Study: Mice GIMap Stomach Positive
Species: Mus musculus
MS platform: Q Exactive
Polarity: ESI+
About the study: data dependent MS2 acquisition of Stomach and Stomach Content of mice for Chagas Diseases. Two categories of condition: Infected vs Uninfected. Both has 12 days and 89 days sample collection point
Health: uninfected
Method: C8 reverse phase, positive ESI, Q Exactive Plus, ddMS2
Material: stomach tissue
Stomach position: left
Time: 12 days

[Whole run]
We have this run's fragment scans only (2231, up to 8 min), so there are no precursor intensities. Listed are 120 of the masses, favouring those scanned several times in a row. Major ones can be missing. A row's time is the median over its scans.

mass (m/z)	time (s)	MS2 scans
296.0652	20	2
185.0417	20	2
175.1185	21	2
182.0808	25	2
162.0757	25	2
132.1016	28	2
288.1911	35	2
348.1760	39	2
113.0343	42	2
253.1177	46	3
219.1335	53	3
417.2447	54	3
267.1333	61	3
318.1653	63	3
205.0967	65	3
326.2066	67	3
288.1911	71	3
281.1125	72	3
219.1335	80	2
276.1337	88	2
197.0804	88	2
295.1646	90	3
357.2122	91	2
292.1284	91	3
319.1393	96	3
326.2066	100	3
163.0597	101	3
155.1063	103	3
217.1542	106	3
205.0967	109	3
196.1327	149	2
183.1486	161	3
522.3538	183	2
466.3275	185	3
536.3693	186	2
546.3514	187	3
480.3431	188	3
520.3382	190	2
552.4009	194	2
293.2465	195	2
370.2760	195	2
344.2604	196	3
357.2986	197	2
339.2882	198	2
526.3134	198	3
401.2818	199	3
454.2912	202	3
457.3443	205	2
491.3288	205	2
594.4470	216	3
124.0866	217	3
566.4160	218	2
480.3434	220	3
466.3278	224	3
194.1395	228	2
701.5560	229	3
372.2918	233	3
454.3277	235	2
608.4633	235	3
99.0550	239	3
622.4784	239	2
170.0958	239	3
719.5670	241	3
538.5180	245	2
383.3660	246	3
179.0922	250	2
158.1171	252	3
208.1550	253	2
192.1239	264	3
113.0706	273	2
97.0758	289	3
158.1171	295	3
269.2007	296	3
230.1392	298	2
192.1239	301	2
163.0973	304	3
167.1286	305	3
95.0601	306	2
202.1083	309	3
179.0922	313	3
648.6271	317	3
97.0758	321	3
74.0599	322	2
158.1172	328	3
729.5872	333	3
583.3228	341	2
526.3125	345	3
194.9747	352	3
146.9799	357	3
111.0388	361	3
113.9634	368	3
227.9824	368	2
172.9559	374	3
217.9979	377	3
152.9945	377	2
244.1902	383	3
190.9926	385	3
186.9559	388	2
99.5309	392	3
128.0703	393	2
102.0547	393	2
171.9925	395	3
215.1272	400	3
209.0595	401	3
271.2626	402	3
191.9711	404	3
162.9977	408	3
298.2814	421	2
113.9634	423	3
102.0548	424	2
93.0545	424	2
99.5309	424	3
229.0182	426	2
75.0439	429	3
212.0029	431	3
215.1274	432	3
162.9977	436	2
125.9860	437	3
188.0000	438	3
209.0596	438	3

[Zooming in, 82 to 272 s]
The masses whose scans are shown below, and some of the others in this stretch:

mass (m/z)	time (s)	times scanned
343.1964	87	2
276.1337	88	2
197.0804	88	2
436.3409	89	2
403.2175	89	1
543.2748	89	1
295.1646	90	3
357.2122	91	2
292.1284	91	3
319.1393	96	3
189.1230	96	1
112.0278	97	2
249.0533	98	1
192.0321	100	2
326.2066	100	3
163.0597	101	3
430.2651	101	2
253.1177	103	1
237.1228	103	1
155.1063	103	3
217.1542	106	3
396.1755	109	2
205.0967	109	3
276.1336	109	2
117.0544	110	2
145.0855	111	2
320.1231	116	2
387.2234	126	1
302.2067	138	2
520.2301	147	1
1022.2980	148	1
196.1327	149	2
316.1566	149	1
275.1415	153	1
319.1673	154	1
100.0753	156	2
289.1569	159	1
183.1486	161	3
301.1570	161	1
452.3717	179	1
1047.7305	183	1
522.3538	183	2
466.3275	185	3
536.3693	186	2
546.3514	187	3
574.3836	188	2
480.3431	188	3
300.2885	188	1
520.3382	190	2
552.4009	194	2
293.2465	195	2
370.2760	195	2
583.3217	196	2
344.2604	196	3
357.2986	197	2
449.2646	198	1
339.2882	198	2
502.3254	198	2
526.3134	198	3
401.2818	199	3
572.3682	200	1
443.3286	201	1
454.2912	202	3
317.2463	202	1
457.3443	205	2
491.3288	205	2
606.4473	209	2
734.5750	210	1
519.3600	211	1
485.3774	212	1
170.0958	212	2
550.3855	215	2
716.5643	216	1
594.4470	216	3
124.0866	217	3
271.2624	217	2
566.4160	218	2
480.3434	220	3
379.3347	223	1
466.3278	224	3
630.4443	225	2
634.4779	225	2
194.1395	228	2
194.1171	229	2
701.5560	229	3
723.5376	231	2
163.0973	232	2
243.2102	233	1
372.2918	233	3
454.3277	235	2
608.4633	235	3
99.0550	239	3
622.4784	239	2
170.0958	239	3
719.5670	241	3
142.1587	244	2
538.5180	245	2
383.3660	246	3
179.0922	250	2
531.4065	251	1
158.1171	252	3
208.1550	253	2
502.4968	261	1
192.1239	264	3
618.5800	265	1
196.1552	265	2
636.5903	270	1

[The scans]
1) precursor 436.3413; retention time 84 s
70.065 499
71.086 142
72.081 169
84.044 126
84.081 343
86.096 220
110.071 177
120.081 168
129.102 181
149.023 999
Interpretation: The ion is C26H46NO4+. (p = 0.99). Class: Benzene and substituted derivatives.
Fragment ions:
149.023 C8H5O3+
71.086 C5H11+

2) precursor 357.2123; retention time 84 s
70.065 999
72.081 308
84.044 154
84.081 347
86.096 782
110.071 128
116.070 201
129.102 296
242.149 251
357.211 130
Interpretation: Ion C16H29N4O5+, likely [M+H]+ of C16H28N4O5; structure open. (p = 0.96).
Fragment ions:
357.211 precursor
242.149 C11H20N3O3+
129.102 C6H13N2O+
116.070 C5H10NO2+
110.071 C5H8N3+
86.096 C5H12N+
84.081 C5H10N+
84.044 C4H6NO+
72.081 C4H10N+
70.065 C4H8N+

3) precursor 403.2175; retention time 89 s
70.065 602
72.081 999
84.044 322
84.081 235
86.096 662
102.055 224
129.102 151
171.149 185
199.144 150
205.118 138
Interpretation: Ion C17H31N4O7+, likely [M+H]+ of C17H30N4O7; structure open. (p = 0.92).
Fragment ions:
205.118 C8H17N2O4+
199.144 C10H19N2O2+
171.149 C9H19N2O+
129.102 C6H13N2O+
102.055 C4H8NO2+
86.096 C5H12N+
84.081 C5H10N+
84.044 C4H6NO+
72.081 C4H10N+
70.065 C4H8N+

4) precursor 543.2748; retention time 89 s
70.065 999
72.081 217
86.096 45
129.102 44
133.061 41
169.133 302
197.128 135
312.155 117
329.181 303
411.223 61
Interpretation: Ion C23H39N6O9+, likely [M+H]+ of C23H38N6O9; structure open. (p = 0.99).
Candidates for C23H38N6O9 [M+H]+, with the chance of each:
CC(C)C(N)C(=O)NC(CC(=O)O)C(=O)N1CCCC1C(=O)NC(C(=O)NC(CC(N)=O)C(=O)O)C(C)C (in silico): 0.20
not listed: 0.80
Fragment ions:
411.223 C19H31N4O6+
329.181 C14H25N4O5+
312.155 C14H22N3O5+
197.128 C10H17N2O2+
169.133 C9H17N2O+
133.061 C4H9N2O3+
129.102 C6H13N2O+
86.096 C5H12N+
72.081 C4H10N+
70.065 C4H8N+

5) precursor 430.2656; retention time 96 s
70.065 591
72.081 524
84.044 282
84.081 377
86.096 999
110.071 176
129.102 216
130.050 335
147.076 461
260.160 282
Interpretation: Ion C19H36N5O6+, likely [M+H]+ of C19H35N5O6; structure open. (p = 0.97).
Fragment ions:
260.160 C11H22N3O4+
147.076 C5H11N2O3+
130.050 C5H8NO3+
129.102 C6H13N2O+
110.071 C5H8N3+
86.096 C5H12N+
84.081 C5H10N+
84.044 C4H6NO+
72.081 C4H10N+
70.065 C4H8N+

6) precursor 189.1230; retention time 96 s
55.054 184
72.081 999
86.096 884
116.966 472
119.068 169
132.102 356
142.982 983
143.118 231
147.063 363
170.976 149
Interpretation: Ion C8H17N2O3+, likely [M+H]+ of C8H16N2O3; structure open. (p = 0.93).
Fragment ions:
143.118 C7H15N2O+ (loss of CH2O2)
132.102 C6H14NO2+ (loss of C2H3NO)
86.096 C5H12N+
72.081 C4H10N+
55.054 C4H7+

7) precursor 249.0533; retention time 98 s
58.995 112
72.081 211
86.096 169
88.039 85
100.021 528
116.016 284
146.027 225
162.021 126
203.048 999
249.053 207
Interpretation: Ion C8H13N2O5S+, likely [M+H]+ of C8H12N2O5S; structure open. (p = 0.95).
Candidates for C8H12N2O5S [M+H]+, with the chance of each:
CC1(C(=O)O)NC(C(=O)NCC(=O)O)CS1 (in silico): 0.08
O=C(O)CNC(=O)C1CSCC(C(=O)O)N1 (in silico): 0.06
not listed: 0.86
Fragment ions:
249.053 precursor
203.048 C7H11N2O3S+ (loss of CH2O2)
162.021 C5H8NO3S+ (loss of C3H5NO2)
146.027 C5H8NO2S+
116.016 C4H6NOS+
100.021 C4H6NS+
88.039 C3H6NO2+
86.096 C5H12N+
72.081 C4H10N+
58.995 C2H3S+

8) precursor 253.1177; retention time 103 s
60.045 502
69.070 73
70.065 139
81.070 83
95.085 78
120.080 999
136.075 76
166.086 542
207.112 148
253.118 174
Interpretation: Level 3: C12H16N2O4 | [M+H]+ | Ser-phe or isomer | NC(CO)C(=O)NC(Cc1ccccc1)C(=O)O.
Fragment ions:
253.118 precursor
207.112 C11H15N2O2+ (loss of CH2O2)
166.086 C9H12NO2+ (loss of C3H5NO2)
136.075 C8H10NO+
120.080 C8H10N+
95.085 C7H11+
81.070 C6H9+
70.065 C4H8N+
69.070 C5H9+
60.045 C2H6NO+

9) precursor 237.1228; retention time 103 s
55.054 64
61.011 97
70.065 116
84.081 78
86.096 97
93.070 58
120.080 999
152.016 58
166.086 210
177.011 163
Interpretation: Ion C12H17N2O3+, likely [M+H]+ of C12H16N2O3; structure open. (p = 0.99).
Candidates for C12H16N2O3 [M+H]+, with the chance of each:
Ala-phe, CC(N)C(=O)NC(Cc1ccccc1)C(=O)O: 0.26
CC(C(=O)O)C(=O)NC(N)Cc1ccccc1: 0.03
not listed: 0.71
Fragment ions:
166.086 C9H12NO2+ (loss of C3H5NO)
120.080 C8H10N+
93.070 C7H9+
86.096 C5H12N+
84.081 C5H10N+
70.065 C4H8N+
55.054 C4H7+

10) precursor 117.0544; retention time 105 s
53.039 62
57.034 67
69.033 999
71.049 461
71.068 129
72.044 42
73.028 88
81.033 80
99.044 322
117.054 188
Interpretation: The ion is C5H9O3+. (p = 1.00).
Fragment ions:
117.054 precursor
99.044 C5H7O2+ (loss of H2O)
81.033 C5H5O+ (loss of 2 H2O)
73.028 C3H5O2+ (loss of C2H4O)
71.049 C4H7O+ (loss of CH2O2)
69.033 C4H5O+ (loss of CH4O2)
57.034 C3H5O+ (loss of C2H4O2)
53.039 C4H5+ (loss of CH2O2 + H2O)

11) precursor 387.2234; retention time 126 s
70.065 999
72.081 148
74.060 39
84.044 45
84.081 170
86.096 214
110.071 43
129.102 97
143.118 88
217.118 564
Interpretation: Ion C17H31N4O6+, likely [M+H]+ of C17H30N4O6; structure open. (p = 0.99).
Candidates for C17H30N4O6 [M+H]+, with the chance of each:
CCC(C)C(NC(=O)CN)C(=O)N1CCCC1C(=O)NC(C(=O)O)C(C)O (in silico): 0.07
CC(C)CC(NC(=O)CN)C(=O)N1CCCC1C(=O)NC(C(=O)O)C(C)O (in silico): 0.03
not listed: 0.90
Fragment ions:
217.118 C9H17N2O4+
143.118 C7H15N2O+
129.102 C6H13N2O+
110.071 C5H8N3+
86.096 C5H12N+
84.081 C5H10N+
84.044 C4H6NO+
72.081 C4H10N+
70.065 C4H8N+

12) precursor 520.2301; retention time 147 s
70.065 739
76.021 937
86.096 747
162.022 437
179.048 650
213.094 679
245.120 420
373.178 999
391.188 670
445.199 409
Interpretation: Ion C22H38N3O9S+, likely [M+H]+ of C22H37N3O9S; structure open. (p = 0.95).
Fragment ions:
445.199 C20H33N2O7S+ (loss of C2H5NO2)
391.188 C17H31N2O6S+
373.178 C17H29N2O5S+
245.120 C12H21O3S+
213.094 C11H17O2S+
162.022 C5H8NO3S+
86.096 C5H12N+
76.021 C2H6NS+
70.065 C4H8N+

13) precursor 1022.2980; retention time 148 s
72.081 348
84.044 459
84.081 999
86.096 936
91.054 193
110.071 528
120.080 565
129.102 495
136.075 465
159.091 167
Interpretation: Small ions: 159.091 C10H11N2+, 136.075 C8H10NO+, 129.102 C6H13N2O+, 120.080 C8H10N+, 110.071 C5H8N3+, 91.054 C7H7+, 86.096 C5H12N+, 84.081 C5H10N+, 84.044 C4H6NO+, 72.081 C4H10N+.

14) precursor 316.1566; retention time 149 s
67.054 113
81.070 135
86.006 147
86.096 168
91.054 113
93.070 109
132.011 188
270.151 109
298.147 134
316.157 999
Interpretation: Ion C15H26NO4S+, likely [M+H]+ of C15H25NO4S; structure open. (p = 0.76).
Candidates for C15H25NO4S [M+H]+, with the chance of each:
O=C(O)CCCCCCC=CCCC1NC(C(=O)O)CS1 (in silico): 0.13
not listed: 0.87
Fragment ions:
316.157 precursor
298.147 C15H24NO3S+ (loss of H2O)
270.151 C14H24NO2S+ (loss of CH2O2)
132.011 C4H6NO2S+
93.070 C7H9+
91.054 C7H7+
86.096 C5H12N+
86.006 C3H4NS+
81.070 C6H9+
67.054 C5H7+

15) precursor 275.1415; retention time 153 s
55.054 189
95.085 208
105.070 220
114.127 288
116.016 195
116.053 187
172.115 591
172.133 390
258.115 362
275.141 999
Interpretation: Ion C12H23N2O3S+, likely [M+H]+ of C12H22N2O3S; structure open. (p = 0.90). Class: Carboxylic acids and derivatives.
Candidates for C12H22N2O3S [M+H]+, with the chance of each:
CCCCCCC1NC(C(=O)NCC(=O)O)CS1 (in silico): 0.19
not listed: 0.81
Fragment ions:
275.141 precursor
258.115 C12H20NO3S+ (loss of NH3)
172.133 C9H18NO2+
172.115 C9H18NS+
116.053 C5H10NS+
116.016 C4H6NOS+
114.127 C7H16N+
105.070 C8H9+
95.085 C7H11+
55.054 C4H7+

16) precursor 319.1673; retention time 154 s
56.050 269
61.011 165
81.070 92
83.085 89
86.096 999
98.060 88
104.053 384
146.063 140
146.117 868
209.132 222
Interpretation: Ion C14H27N2O4S+, likely [M+H]+ of C14H26N2O4S; structure open. (p = 0.95).
Candidates for C14H26N2O4S [M+H]+, with the chance of each:
COC(=O)C(CC(C)C)NC(=O)C(CCSC)NC(C)=O (in silico): 0.20
not listed: 0.80
Fragment ions:
209.132 C8H21N2O2S+
146.117 C7H16NO2+
146.063 C6H12NOS+
104.053 C4H10NS+
98.060 C5H8NO+
86.096 C5H12N+
83.085 C6H11+
81.070 C6H9+
61.011 C2H5S+
56.050 C3H6N+

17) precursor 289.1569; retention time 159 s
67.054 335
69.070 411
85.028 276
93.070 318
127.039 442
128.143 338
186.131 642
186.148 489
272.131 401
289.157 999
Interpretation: Ion formula probably C13H25N2O3S+. (p = 0.54).
Fragment ions:
289.157 precursor
272.131 C13H22NO3S+ (loss of NH3)
186.148 C10H20NO2+
186.131 C10H20NS+
128.143 C8H18N+
127.039 C6H7O3+
93.070 C7H9+
85.028 C4H5O2+
69.070 C5H9+
67.054 C5H7+

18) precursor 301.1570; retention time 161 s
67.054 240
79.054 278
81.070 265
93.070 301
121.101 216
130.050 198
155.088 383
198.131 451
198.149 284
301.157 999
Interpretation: Ion formula probably C14H25N2O3S+. (p = 0.52).
Candidates for C14H24N2O3S [M+H]+, with the chance of each:
CCCCCC=CCC1NC(C(=O)NCC(=O)O)CS1 (in silico): 0.19
not listed: 0.81
Fragment ions:
301.157 precursor
198.149 C11H20NO2+
198.131 C11H20NS+
155.088 C9H15S+
130.050 C5H8NO3+
121.101 C9H13+
93.070 C7H9+
81.070 C6H9+
79.054 C6H7+
67.054 C5H7+

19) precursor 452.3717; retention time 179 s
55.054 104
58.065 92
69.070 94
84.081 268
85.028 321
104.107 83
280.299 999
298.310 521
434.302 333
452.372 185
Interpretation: Ion formula probably C27H50NO4+. This scan alone may not settle the call. (p = 0.85).
Fragment ions:
452.372 precursor
298.310 C19H40NO+
280.299 C19H38N+
104.107 C5H14NO+
85.028 C4H5O2+
84.081 C5H10N+
69.070 C5H9+
58.065 C3H8N+
55.054 C4H7+

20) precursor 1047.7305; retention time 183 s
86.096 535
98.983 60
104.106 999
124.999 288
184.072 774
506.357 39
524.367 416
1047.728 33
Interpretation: The ion is C52H109N2O14P2+. (p = 0.99). Class: Glycerophospholipids.
Fragment ions:
1047.728 precursor
104.106 C5H14NO+
98.983 H4O4P+
86.096 C5H12N+

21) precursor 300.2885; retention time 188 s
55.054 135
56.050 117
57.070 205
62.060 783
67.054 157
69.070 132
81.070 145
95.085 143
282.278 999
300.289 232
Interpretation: [M+H]+ of NAE 16:0, C18H37NO2 (rule-based lipid annotation).
Fragment ions:
300.289 precursor
282.278 C18H36NO+ (loss of H2O)
95.085 C7H11+
81.070 C6H9+
69.070 C5H9+
67.054 C5H7+
62.060 C2H8NO+
57.070 C4H9+
56.050 C3H6N+
55.054 C4H7+

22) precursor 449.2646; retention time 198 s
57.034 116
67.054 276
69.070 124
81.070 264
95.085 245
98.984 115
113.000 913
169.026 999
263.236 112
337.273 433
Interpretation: Ion C22H42O7P+, likely [M+H]+ of C22H41O7P; structure open. (p = 0.92).
Candidates for C22H41O7P [M+H]+, with the chance of each:
CCCCCC=CCC=CCCCCCCCC(=O)OCC(O)COP(=O)(O)OC: 0.51
CCCCCC=CCC=CCCCCCCCC(=O)OC(CO)COP(=O)(O)OC (in silico): 0.04
not listed: 0.45
Fragment ions:
337.273 C21H37O3+
263.236 C18H31O+
169.026 C4H10O5P+
113.000 CH6O4P+
98.984 H4O4P+
95.085 C7H11+
81.070 C6H9+
69.070 C5H9+
67.054 C5H7+
57.034 C3H5O+

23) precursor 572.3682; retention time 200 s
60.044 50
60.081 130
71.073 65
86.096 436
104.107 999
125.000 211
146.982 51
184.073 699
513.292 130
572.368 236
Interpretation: Lipid LPC 22:4 (C30H54NO7P, [M+H]+); chains and positions are not fixed. (p = 0.96).
Fragment ions:
572.368 precursor
184.073 C5H15NO4P+
125.000 C2H6O4P+
104.107 C5H14NO+
86.096 C5H12N+
60.081 C3H10N+
60.044 C2H6NO+

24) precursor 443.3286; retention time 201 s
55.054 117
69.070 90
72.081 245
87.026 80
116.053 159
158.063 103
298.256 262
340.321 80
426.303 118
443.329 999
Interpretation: Ion C24H47N2O3S+, likely [M+H]+ of C24H46N2O3S; structure open. (p = 0.93). Class: Carboxylic acids and derivatives.
Candidates for C24H46N2O3S [M+H]+, with the chance of each:
CCCCCCCCCCCCCCCC1NC(C(=O)NC(C(=O)O)C(C)C)CS1 (in silico): 0.16
not listed: 0.84
Fragment ions:
443.329 precursor
426.303 C24H44NO3S+ (loss of NH3)
340.321 C21H42NO2+
298.256 C18H36NS+
158.063 C7H12NOS+
116.053 C5H10NS+
87.026 C4H7S+
72.081 C4H10N+
69.070 C5H9+
55.054 C4H7+

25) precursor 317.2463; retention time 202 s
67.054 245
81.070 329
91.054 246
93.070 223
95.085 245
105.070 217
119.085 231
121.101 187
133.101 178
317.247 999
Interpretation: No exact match. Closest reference: FA 20:4;O ([M+H-H2O]+ 303.2319), shifted by +14.0157 (+CH2). Ion formula C21H33O2+. Suggests one more CH2 (methylated form or homolog). The link is tentative.
Fragment ions:
317.247 precursor
133.101 C10H13+
121.101 C9H13+
119.085 C9H11+
105.070 C8H9+
95.085 C7H11+
93.070 C7H9+
91.054 C7H7+
81.070 C6H9+
67.054 C5H7+

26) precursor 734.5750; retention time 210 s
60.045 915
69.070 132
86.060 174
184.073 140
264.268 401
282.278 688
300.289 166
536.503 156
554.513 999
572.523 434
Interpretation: Ion C40H80NO10+, likely [M+H]+ of C40H79NO10; structure open. (p = 0.96).
Fragment ions:
572.523 C34H70NO5+
554.513 C34H68NO4+
536.503 C34H66NO3+
300.289 C18H38NO2+
282.278 C18H36NO+
264.268 C18H34N+
86.060 C4H8NO+
69.070 C5H9+
60.045 C2H6NO+

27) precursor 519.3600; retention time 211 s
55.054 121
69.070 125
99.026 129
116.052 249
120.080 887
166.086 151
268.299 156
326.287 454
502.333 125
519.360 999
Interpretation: Ion C30H51N2O3S+, likely [M+H]+ of C30H50N2O3S; structure open. (p = 0.92).
Candidates for C30H50N2O3S [M+H]+, with the chance of each:
CCCCCCCCCCCCCCCCCC1NC(C(=O)NC(Cc2ccccc2)C(=O)O)CS1 (in silico): 0.21
not listed: 0.79
Fragment ions:
519.360 precursor
502.333 C30H48NO3S+ (loss of NH3)
326.287 C20H40NS+
268.299 C18H38N+
166.086 C9H12NO2+
120.080 C8H10N+
116.052 C5H10NS+
99.026 C5H7S+
69.070 C5H9+
55.054 C4H7+

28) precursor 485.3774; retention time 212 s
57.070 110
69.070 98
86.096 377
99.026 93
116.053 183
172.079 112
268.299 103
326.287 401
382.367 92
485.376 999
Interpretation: Ion C27H53N2O3S+, likely [M+H]+ of C27H52N2O3S; structure open. (p = 0.95).
Fragment ions:
485.376 precursor
382.367 C24H48NO2+
326.287 C20H40NS+
268.299 C18H38N+
172.079 C8H14NOS+
116.053 C5H10NS+
99.026 C5H7S+
86.096 C5H12N+
69.070 C5H9+
57.070 C4H9+

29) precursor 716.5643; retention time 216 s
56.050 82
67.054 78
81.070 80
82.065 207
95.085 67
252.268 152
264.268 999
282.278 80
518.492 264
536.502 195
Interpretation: [M+H]+ of C40H77NO9. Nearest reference: HexCer 34:1;O3; the fit is partial.
Fragment ions:
536.502 C34H66NO3+
518.492 C34H64NO2+
282.278 C18H36NO+
264.268 C18H34N+
252.268 C17H34N+

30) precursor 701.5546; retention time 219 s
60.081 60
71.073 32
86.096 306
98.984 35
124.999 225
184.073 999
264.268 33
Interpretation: SM 34:2;O2, C39H77N2O6P, [M+H]+; sphingomyelin by its class-specific fragments.
Fragment ions:
184.073 C5H15NO4P+
124.999 C2H6O4P+
86.096 C5H12N+
60.081 C3H10N+

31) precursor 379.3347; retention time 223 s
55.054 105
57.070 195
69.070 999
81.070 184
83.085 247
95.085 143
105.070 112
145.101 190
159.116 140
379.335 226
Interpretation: The ion is C28H43+. (p = 1.00).
Candidates, with the chance of each:
Ergosterol, CC(C)C(C)C=CC(C)C1CCC2C3=CC=C4CC(O)CCC4(C)C3CCC21C as [M+H-H2O]+: 0.26
CC(C)C(C)C=CC(C)C1CCC2C3C(O)C=C4CC(O)CCC4(C)C3CCC12C as [M+H-2H2O]+: 0.08
CC1=C(C=CC2=CCCC3(C)C2CCC3C(C)C=CC(C)C(C)C)CC(O)CC1 as [M+H-H2O]+: 0.04
ergosta-7,22-diene-3beta,6beta-diol, CC(C)C(C)C=CC(C)C1CCC2C3=CC(O)C4CC(O)CCC4(C)C3CCC21C as [M+H-2H2O]+: 0.03
not listed: 0.59
Fragment ions:
379.335 precursor
159.116 C12H15+
145.101 C11H13+
105.070 C8H9+
95.085 C7H11+
83.085 C6H11+
81.070 C6H9+
69.070 C5H9+
57.070 C4H9+
55.054 C4H7+

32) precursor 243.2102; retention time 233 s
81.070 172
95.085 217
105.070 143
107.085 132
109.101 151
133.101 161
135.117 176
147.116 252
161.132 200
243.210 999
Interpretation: Precursor ion composition C18H27+; no structure assigned.
Fragment ions:
243.210 precursor
161.132 C12H17+ (loss of C6H10)
147.116 C11H15+ (loss of C7H12)
135.117 C10H15+
133.101 C10H13+
109.101 C8H13+
107.085 C8H11+
105.070 C8H9+
95.085 C7H11+
81.070 C6H9+

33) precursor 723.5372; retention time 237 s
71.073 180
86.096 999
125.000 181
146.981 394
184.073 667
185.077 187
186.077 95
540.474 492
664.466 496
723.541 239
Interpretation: This mass peaks at the same time as that of scan 30, and together they fit one molecule, C39H77N2O6P, as [M+H]+ there and [M+Na]+ here. That would make the ion C39H77N2NaO6P+.
Fragment ions:
723.541 precursor
664.466 C36H68NNaO6P+ (loss of C3H9N)
540.474 C34H63NNaO2+
146.981 C2H5NaO4P+
86.096 C5H12N+

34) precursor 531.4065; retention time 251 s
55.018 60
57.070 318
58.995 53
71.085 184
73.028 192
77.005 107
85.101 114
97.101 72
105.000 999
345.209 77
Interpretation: The ion is C30H59O5S+. (p = 1.00).
Fragment ions:
345.209 C18H33O4S+
105.000 C3H5O2S+
97.101 C7H13+
85.101 C6H13+
77.005 C2H5OS+
73.028 C3H5O2+
71.085 C5H11+
58.995 C2H3S+
57.070 C4H9+
55.018 C3H3O+

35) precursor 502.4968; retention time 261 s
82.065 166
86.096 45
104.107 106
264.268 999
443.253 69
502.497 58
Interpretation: The ion is C34H64NO+. (p = 0.92).
Fragment ions:
502.497 precursor
264.268 C18H34N+
104.107 C5H14NO+
86.096 C5H12N+
82.065 C5H8N+

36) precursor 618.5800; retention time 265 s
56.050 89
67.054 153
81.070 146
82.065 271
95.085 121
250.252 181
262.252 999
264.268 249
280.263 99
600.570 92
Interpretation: Ion C40H76NO3+, likely [M+H]+ of C40H75NO3; structure open. (p = 0.87).
Fragment ions:
600.570 C40H74NO2+ (loss of H2O)
280.263 C18H34NO+
264.268 C18H34N+
262.252 C18H32N+
250.252 C17H32N+
95.085 C7H11+
82.065 C5H8N+
81.070 C6H9+
67.054 C5H7+
56.050 C3H6N+

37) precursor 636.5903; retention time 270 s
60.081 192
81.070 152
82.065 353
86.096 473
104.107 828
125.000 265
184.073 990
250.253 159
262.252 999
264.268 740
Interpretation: Small ions: 104.107 C5H14NO+, 86.096 C5H12N+, 82.065 C5H8N+, 81.070 C6H9+, 60.081 C3H10N+.

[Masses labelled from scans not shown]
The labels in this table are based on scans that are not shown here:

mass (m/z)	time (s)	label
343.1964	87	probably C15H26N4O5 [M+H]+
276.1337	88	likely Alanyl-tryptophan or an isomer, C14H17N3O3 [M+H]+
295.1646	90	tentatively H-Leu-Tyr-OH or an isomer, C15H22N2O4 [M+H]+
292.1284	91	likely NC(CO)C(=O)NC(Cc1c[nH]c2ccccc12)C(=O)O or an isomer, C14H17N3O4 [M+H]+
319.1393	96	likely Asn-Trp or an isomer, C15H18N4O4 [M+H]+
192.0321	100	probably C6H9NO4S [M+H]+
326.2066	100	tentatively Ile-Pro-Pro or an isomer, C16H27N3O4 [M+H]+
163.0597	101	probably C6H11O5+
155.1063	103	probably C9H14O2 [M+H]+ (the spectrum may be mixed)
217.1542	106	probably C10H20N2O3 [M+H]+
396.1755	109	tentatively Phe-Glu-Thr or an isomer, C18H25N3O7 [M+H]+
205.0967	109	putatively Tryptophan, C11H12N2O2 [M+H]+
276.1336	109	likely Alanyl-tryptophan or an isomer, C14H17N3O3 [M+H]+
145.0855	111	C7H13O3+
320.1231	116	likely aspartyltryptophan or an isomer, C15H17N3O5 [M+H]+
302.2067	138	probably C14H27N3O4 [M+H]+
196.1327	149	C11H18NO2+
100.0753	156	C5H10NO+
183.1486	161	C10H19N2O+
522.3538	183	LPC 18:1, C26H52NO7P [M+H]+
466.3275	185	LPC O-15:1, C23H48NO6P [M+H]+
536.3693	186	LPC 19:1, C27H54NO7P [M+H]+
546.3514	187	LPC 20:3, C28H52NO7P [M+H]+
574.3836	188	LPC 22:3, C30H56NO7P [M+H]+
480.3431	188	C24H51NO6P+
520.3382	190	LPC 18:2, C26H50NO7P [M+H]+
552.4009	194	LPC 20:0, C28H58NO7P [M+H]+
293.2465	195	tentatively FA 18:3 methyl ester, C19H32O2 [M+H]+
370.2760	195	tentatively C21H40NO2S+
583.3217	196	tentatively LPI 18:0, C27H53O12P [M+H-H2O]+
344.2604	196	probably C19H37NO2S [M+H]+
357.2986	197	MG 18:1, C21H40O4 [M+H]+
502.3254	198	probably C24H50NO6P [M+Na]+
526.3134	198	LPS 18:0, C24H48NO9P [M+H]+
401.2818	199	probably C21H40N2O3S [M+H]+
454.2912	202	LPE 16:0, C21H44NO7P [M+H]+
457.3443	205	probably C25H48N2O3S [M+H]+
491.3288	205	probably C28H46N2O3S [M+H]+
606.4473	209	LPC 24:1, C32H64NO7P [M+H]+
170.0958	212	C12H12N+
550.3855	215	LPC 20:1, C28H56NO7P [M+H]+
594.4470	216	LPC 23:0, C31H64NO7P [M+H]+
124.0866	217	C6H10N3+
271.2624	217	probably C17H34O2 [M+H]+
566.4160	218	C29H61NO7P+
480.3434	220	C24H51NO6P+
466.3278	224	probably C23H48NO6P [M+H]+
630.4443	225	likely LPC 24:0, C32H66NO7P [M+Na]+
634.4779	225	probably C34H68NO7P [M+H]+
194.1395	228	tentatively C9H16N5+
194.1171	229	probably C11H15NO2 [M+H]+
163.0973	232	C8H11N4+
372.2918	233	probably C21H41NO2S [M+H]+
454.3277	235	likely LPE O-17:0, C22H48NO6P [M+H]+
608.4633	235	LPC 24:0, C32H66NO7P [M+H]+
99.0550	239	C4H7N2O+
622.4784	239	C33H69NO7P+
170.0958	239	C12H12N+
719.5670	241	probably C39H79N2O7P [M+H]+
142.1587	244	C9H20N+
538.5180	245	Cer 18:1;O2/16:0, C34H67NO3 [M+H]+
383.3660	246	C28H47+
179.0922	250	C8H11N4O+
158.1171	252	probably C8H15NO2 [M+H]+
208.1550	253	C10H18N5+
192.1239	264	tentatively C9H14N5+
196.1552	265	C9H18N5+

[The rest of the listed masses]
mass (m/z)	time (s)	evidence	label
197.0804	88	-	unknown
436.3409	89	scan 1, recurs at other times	C26H46NO4+ (perhaps background, or a peak's tail)
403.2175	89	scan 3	probably C17H30N4O7 [M+H]+
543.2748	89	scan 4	probably C23H38N6O9 [M+H]+
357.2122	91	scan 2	probably C16H28N4O5 [M+H]+
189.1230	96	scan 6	probably C8H16N2O3 [M+H]+
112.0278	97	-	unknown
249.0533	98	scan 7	probably C8H12N2O5S [M+H]+
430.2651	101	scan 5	probably C19H35N5O6 [M+H]+
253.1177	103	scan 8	tentatively Ser-phe or an isomer, C12H16N2O4 [M+H]+
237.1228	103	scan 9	probably C12H16N2O3 [M+H]+
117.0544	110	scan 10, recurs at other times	C5H9O3+ (perhaps background, or a peak's tail)
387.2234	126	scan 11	probably C17H30N4O6 [M+H]+
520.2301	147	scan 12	probably C22H37N3O9S [M+H]+
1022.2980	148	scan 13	unknown
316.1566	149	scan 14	probably C15H25NO4S [M+H]+
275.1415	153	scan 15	probably C12H22N2O3S [M+H]+
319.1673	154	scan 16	probably C14H26N2O4S [M+H]+
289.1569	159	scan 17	tentatively C13H25N2O3S+
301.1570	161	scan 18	tentatively C14H25N2O3S+
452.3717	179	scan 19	tentatively C27H50NO4+
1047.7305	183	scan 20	C52H109N2O14P2+
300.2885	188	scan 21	NAE 16:0, C18H37NO2 [M+H]+
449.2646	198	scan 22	probably C22H41O7P [M+H]+
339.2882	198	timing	probably [M+H-H2O]+ of the molecule that gives 357.2986 (MG 18:1)
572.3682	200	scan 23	LPC 22:4, C30H54NO7P [M+H]+
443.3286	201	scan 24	probably C24H46N2O3S [M+H]+
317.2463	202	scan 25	C21H33O2+
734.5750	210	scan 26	probably C40H79NO10 [M+H]+
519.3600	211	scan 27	probably C30H50N2O3S [M+H]+
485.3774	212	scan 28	probably C27H52N2O3S [M+H]+
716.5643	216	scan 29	tentatively HexCer 34:1;O3 or an isomer, C40H77NO9 [M+H]+
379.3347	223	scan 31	C28H43+
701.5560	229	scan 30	SM 34:2;O2, C39H77N2O6P [M+H]+
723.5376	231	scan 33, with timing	probably [M+Na]+ of the molecule that gives 701.5560 (SM 34:2;O2)
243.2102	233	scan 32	C18H27+
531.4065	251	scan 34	C30H59O5S+
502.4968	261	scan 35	C34H64NO+
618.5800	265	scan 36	probably C40H75NO3 [M+H]+
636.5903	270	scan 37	unknown

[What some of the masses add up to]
- At 197 s, 2 masses probably come from one molecule, MG 18:1 (C21H40O4): 357.2986 [M+H]+ and 339.2882 [M+H-H2O]+.
- At 229 s, 2 masses probably come from one molecule, SM 34:2;O2 (C39H77N2O6P): 701.5560 [M+H]+ and 723.5376 [M+Na]+.